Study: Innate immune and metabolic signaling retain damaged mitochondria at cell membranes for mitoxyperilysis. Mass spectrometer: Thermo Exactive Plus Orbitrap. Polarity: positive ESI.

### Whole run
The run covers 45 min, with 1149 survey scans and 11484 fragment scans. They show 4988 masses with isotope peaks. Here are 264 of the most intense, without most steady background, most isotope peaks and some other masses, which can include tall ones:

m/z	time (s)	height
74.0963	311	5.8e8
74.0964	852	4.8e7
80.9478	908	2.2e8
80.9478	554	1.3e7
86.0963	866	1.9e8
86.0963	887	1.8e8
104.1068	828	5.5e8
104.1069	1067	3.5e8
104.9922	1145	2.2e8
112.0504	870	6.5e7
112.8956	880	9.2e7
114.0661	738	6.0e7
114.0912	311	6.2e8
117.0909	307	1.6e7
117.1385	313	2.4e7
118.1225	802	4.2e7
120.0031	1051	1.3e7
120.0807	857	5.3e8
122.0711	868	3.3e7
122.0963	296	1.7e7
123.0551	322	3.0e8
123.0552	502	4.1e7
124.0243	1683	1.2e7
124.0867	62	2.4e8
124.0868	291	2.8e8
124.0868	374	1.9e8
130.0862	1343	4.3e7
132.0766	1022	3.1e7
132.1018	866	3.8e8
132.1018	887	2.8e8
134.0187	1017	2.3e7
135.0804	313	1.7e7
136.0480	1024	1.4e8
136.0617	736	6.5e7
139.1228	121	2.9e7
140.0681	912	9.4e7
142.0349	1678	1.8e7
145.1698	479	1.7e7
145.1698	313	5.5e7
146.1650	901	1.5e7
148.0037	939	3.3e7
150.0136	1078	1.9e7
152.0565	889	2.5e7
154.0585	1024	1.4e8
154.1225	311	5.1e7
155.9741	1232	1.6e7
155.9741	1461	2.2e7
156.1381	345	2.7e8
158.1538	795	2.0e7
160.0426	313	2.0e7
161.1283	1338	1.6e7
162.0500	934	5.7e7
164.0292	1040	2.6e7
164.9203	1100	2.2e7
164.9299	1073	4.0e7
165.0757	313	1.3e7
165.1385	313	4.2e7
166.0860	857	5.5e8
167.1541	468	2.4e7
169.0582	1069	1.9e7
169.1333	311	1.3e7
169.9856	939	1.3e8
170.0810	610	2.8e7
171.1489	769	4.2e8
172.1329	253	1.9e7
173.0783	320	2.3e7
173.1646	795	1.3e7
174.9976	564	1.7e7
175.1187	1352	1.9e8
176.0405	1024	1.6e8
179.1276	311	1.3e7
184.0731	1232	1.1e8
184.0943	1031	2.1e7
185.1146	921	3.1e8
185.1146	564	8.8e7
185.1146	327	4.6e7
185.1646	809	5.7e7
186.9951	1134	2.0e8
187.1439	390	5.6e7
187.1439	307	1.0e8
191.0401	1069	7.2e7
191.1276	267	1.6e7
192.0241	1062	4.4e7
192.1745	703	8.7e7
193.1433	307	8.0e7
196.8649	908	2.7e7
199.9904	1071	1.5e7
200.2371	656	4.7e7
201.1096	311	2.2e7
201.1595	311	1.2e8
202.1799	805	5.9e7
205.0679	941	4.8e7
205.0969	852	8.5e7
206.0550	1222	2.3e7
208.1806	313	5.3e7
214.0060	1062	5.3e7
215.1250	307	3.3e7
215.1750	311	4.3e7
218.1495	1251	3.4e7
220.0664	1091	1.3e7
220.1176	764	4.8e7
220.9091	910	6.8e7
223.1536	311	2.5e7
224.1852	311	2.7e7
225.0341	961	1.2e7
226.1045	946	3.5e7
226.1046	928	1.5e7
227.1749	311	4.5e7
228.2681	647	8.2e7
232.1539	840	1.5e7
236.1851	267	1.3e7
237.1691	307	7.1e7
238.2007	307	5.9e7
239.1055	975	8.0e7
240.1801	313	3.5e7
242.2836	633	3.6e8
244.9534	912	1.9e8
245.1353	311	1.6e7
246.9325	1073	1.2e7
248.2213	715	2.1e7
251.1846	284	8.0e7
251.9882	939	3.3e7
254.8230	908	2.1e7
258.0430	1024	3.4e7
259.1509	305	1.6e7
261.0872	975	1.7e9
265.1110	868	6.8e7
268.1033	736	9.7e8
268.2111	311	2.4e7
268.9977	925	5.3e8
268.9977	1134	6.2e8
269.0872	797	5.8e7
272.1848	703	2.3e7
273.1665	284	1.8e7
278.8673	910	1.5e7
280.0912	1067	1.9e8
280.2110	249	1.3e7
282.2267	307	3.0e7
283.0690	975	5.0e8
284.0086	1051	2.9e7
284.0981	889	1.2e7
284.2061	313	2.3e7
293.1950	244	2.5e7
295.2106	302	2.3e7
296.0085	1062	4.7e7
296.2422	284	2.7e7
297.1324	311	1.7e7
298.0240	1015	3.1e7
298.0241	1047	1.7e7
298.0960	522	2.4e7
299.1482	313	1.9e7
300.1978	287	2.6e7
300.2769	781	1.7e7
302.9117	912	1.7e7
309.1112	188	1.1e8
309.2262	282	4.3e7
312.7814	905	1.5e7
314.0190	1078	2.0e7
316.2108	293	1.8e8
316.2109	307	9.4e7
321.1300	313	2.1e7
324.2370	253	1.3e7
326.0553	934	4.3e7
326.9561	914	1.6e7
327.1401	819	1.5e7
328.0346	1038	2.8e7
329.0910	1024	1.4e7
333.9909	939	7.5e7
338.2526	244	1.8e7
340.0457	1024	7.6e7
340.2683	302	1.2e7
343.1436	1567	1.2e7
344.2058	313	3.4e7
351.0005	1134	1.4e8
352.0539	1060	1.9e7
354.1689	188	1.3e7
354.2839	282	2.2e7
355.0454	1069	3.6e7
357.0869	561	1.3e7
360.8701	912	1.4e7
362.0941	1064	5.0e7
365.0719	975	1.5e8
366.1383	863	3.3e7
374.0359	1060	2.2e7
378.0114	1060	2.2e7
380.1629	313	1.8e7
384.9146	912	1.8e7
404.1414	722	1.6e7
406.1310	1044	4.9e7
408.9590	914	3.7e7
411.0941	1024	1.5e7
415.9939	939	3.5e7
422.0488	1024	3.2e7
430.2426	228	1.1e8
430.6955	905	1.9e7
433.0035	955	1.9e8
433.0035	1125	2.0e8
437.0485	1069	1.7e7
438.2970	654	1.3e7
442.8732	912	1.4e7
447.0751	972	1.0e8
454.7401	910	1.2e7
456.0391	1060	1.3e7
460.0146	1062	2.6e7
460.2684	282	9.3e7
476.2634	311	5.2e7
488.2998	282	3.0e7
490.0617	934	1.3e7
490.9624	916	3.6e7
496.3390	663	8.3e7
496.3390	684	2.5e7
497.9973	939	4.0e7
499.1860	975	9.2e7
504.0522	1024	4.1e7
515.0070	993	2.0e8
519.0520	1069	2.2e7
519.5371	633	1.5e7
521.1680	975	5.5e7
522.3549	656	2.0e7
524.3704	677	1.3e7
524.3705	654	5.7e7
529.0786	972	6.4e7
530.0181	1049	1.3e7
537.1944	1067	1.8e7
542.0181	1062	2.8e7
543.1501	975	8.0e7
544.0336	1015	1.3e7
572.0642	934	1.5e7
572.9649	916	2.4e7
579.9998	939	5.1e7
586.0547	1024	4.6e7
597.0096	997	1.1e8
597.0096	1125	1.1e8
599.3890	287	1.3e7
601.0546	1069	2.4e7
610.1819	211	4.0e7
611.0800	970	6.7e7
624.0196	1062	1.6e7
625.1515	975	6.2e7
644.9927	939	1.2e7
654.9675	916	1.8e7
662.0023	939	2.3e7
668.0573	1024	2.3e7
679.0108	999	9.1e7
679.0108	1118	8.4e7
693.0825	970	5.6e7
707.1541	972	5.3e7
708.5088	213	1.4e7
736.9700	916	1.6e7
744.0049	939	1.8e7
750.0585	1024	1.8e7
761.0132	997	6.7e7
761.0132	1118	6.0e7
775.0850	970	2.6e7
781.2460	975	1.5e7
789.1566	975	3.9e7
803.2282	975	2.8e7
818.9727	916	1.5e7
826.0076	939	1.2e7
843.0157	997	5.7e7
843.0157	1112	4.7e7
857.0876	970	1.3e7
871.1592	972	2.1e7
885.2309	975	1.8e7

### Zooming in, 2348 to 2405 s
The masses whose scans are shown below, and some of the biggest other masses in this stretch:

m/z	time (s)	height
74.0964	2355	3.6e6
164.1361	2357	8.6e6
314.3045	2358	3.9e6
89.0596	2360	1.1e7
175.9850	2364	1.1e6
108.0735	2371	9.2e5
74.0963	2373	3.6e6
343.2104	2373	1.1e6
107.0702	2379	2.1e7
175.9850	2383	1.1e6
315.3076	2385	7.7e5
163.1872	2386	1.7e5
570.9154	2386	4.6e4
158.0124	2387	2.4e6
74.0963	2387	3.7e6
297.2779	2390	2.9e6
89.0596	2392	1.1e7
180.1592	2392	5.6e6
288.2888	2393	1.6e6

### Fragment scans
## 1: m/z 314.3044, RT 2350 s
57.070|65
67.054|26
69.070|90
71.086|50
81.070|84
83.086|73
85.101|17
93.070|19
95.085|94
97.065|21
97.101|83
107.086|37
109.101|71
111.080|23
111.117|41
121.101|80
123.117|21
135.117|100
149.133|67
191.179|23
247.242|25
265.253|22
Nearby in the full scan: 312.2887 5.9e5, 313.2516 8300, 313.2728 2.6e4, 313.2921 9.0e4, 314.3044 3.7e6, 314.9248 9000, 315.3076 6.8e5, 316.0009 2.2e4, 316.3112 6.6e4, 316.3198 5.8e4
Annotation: Ion C19H40NO2+, likely [M+NH4]+ of C19H36O2; structure open. Confidence 0.72. Likely class: Fatty Acyls.
Peak formulas, by exact mass: 265.253 = C18H33O+; 247.242 = C18H31+; 149.133 = C11H17+; 135.117 = C10H15+; 123.117 = C9H15+; 121.101 = C9H13+; 111.117 = C8H15+; 111.080 = C7H11O+; 109.101 = C8H13+; 107.086 = C8H11+; 97.101 = C7H13+; 97.065 = C6H9O+; 95.085 = C7H11+; 93.070 = C7H9+; 85.101 = C6H13+; 83.086 = C6H11+; 81.070 = C6H9+; 71.086 = C5H11+; 69.070 = C5H9+; 67.054 = C5H7+; 57.070 = C4H9+

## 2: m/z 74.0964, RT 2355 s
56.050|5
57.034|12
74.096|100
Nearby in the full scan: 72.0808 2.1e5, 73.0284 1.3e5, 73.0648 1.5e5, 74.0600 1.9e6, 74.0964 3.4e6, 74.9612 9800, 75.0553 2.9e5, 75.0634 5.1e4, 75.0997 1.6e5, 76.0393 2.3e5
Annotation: Best ion formula, uncertain: C4H12N+.

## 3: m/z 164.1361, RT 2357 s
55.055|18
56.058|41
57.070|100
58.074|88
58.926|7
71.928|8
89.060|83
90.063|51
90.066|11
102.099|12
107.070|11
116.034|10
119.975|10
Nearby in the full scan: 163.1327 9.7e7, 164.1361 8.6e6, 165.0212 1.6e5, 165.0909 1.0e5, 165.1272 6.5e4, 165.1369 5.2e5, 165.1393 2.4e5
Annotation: No confident match or formula.

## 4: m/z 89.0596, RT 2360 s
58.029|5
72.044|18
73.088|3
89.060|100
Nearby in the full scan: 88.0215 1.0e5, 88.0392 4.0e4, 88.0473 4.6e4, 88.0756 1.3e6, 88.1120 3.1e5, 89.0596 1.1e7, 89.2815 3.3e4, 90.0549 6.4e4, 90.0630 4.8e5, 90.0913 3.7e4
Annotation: Best ion formula, uncertain: C4H9O2+.

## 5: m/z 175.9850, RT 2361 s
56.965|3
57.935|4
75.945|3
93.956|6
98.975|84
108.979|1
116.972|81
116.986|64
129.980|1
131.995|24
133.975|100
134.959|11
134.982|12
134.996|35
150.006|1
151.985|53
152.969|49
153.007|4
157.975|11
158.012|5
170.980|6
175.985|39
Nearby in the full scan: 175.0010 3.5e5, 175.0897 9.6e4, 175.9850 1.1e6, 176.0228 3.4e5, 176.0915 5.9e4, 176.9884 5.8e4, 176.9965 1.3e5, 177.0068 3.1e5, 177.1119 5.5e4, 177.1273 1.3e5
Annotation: Likely inorganic or metal-containing ion. Confidence 0.80.

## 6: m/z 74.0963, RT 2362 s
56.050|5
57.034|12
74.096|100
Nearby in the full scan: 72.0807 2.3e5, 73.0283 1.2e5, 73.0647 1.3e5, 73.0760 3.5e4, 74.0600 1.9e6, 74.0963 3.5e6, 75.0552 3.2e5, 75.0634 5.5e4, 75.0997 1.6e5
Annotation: Best ion formula, uncertain: C4H12N+.

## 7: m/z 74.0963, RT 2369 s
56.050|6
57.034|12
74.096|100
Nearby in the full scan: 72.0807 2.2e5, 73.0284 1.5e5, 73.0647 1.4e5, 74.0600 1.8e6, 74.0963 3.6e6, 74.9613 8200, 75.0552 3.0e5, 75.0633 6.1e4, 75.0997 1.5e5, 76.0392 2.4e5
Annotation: Best ion formula, uncertain: C4H12N+.

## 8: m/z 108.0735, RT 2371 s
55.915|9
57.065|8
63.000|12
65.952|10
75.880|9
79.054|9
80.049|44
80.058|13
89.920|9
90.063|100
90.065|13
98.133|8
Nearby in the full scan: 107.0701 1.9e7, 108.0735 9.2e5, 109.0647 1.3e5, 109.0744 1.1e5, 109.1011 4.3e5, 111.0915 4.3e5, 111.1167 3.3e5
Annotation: The ion is C4H11O3+. The selected precursor is its M+1 isotope peak.

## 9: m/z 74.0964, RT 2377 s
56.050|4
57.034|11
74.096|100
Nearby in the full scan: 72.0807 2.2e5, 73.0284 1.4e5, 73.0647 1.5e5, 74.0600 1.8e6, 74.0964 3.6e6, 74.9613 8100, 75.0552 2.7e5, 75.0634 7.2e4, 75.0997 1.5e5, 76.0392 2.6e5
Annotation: Best ion formula, uncertain: C4H12N+.

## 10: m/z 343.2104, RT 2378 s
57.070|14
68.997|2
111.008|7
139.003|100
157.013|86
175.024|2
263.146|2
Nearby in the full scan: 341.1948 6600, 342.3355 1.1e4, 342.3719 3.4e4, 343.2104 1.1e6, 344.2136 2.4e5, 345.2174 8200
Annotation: Tentatively tributyl (Z)-prop-1-ene-1,2,3-tricarboxylate, CCCCOC(=O)C=C(CC(=O)OCCCC)C(=O)OCCCC or a related isomer (C18H30O6, [M+H]+). Confidence 0.53. Likely class: Carboxylic acids and derivatives.
Peak formulas, by exact mass: 157.013 = C6H5O5+; 111.008 = C5H3O3+; 57.070 = C4H9+

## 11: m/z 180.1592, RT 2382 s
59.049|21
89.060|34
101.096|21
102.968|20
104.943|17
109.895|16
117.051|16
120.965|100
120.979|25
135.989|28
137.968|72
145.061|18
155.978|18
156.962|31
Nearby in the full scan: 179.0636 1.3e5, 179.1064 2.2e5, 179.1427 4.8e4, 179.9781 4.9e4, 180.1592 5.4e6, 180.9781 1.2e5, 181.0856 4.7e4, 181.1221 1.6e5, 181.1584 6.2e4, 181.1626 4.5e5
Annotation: Likely inorganic or metal-containing ion. This scan alone may not settle the call. Confidence 0.78.

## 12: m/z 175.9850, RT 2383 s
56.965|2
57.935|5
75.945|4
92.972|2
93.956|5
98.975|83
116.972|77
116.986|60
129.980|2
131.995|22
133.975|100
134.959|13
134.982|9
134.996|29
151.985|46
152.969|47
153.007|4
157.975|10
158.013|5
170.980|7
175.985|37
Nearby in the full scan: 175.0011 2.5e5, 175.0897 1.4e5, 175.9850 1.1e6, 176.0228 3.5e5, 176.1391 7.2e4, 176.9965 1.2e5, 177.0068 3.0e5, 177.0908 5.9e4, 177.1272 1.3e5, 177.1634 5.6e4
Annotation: Likely inorganic or metal-containing ion. Confidence 0.80.

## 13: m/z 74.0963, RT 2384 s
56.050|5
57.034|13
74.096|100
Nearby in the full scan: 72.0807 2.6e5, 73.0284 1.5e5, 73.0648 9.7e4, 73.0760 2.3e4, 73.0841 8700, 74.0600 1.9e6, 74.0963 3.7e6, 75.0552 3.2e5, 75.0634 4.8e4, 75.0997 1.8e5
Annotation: Best ion formula, uncertain: C4H12N+.

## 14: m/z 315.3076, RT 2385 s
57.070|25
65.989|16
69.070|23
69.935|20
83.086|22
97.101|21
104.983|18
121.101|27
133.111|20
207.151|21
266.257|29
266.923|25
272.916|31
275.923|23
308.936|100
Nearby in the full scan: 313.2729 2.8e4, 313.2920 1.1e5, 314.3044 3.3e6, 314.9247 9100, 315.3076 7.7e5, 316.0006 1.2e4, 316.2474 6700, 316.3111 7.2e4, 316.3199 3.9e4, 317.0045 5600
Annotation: The ion is C19H40NO2+. The selected precursor is its M+1 isotope peak.

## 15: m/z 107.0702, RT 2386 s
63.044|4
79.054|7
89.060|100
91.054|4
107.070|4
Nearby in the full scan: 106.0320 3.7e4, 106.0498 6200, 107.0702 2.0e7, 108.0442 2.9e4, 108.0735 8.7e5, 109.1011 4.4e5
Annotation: Likely Diethylene glycol, OCCOCCO (C4H10O3, [M+H]+). Confidence 0.71. Likely class: Organooxygen compounds.
Possible structures for C4H10O3 [M+H]+ (probability): 71% Diethylene glycol, OCCOCCO; 29% something else
Peak formulas, by exact mass: 107.070 = precursor; 89.060 = C4H9O2+ (loss of H2O); 63.044 = C2H7O2+ (loss of C2H4O)

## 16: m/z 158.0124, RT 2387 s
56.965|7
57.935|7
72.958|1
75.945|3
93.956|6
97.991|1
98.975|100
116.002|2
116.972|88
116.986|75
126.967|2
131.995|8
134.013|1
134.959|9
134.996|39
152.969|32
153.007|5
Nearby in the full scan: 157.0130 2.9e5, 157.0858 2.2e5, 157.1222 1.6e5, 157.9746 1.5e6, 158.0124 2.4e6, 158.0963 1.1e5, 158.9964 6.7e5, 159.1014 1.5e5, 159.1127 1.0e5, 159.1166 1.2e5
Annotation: Likely inorganic or metal-containing ion. Confidence 0.80.

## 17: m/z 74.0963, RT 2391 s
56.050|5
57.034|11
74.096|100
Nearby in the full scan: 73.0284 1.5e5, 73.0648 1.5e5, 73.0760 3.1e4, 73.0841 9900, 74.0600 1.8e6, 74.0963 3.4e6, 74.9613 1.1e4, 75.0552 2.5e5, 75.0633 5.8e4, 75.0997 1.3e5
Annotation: Best ion formula, uncertain: C4H12N+.

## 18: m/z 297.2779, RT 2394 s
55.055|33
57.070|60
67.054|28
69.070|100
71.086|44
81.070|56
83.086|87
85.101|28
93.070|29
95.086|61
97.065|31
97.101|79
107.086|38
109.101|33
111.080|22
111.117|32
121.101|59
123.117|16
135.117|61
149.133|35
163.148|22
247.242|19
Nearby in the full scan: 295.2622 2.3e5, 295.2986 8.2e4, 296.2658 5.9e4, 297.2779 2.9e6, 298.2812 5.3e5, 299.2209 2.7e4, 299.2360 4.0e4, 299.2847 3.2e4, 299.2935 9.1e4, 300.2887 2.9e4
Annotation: A weak lead: FA 18:1 methyl ester, C19H36O2, [M+H]+. Confidence 0.65.
Peak formulas, by exact mass: 247.242 = C18H31+; 163.148 = C12H19+; 149.133 = C11H17+; 135.117 = C10H15+; 123.117 = C9H15+; 121.101 = C9H13+; 111.117 = C8H15+; 111.080 = C7H11O+; 109.101 = C8H13+; 107.086 = C8H11+; 97.101 = C7H13+; 97.065 = C6H9O+; 95.086 = C7H11+; 93.070 = C7H9+; 85.101 = C6H13+; 83.086 = C6H11+; 81.070 = C6H9+; 71.086 = C5H11+; 69.070 = C5H9+; 67.054 = C5H7+; 57.070 = C4H9+; 55.055 = C4H7+

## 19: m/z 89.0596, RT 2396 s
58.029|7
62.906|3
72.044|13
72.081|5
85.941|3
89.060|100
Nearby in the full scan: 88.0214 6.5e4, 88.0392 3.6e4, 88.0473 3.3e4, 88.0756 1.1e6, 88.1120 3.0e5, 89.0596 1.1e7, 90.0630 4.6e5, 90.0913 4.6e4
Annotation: Best ion formula, uncertain: C4H9O2+. Another ion of the same compound would help confirm this.

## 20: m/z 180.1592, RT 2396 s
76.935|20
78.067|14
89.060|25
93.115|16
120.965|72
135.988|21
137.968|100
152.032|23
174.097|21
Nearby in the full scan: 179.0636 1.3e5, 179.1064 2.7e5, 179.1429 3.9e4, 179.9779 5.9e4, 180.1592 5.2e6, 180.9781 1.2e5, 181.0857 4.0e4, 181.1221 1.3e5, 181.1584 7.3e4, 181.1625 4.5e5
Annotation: Likely inorganic or metal-containing ion. This scan alone may not settle the call. Confidence 0.78.

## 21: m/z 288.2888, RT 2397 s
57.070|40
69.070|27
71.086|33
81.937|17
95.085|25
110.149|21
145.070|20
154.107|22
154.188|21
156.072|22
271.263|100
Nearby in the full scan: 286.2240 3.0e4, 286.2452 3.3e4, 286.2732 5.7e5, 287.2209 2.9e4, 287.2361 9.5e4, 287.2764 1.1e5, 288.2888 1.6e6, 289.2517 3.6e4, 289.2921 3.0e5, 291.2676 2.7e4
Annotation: Ion C17H38NO2+, likely [M+NH4]+ of C17H34O2; structure open. Confidence 0.70.
Possible structures for C17H34O2 [M+NH4]+ (probability): 47% FA 17:0, CCCCCCCCCCCCCCCCC(=O)O; 53% something else
Peak formulas, by exact mass: 271.263 = C17H35O2+ (loss of NH3); 95.085 = C7H11+; 71.086 = C5H11+; 69.070 = C5H9+; 57.070 = C4H9+

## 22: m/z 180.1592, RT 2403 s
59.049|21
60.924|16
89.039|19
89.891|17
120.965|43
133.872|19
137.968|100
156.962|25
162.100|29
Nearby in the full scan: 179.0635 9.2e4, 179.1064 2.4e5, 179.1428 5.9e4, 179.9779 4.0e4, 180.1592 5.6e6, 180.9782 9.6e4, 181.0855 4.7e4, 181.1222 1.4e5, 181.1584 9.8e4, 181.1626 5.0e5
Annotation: Likely inorganic or metal-containing ion. This scan alone may not settle the call. Confidence 0.78.

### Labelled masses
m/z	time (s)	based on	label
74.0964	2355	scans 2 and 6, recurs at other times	tentatively C4H12N+ (perhaps background, or a peak's tail)
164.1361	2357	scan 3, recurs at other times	no label (perhaps background, or a peak's tail)
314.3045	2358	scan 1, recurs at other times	probably C19H36O2 [M+NH4]+ (perhaps background, or a peak's tail)
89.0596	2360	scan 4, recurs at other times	tentatively C4H9O2+ (perhaps background, or a peak's tail)
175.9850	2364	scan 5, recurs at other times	probably an inorganic or metal-containing ion (perhaps background, or a peak's tail)
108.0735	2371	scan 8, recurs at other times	perhaps an isotope peak of C4H11O3+ (perhaps background, or a peak's tail)
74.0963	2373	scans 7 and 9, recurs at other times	tentatively C4H12N+ (perhaps background, or a peak's tail)
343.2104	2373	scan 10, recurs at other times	tentatively tributyl (Z)-prop-1-ene-1,2,3-tricarboxylate or an isomer, C18H30O6 [M+H]+, usually a lab contaminant (perhaps background, or a peak's tail)
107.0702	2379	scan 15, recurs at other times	likely Diethylene glycol, C4H10O3 [M+H]+, usually a lab contaminant (perhaps background, or a peak's tail)
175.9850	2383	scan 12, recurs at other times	probably an inorganic or metal-containing ion (perhaps background, or a peak's tail)
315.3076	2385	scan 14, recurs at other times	perhaps an isotope peak of C19H40NO2+ (perhaps background, or a peak's tail)
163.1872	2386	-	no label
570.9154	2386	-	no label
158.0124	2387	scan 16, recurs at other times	probably an inorganic or metal-containing ion (perhaps background, or a peak's tail)
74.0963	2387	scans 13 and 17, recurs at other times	tentatively C4H12N+ (perhaps background, or a peak's tail)
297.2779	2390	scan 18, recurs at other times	tentatively FA 18:1 methyl ester, C19H36O2 [M+H]+ (perhaps background, or a peak's tail)
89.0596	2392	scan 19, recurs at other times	tentatively C4H9O2+ (perhaps background, or a peak's tail)
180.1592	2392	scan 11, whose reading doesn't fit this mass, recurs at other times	no label (perhaps background, or a peak's tail)
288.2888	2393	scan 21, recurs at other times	probably C17H34O2 [M+NH4]+ (perhaps background, or a peak's tail)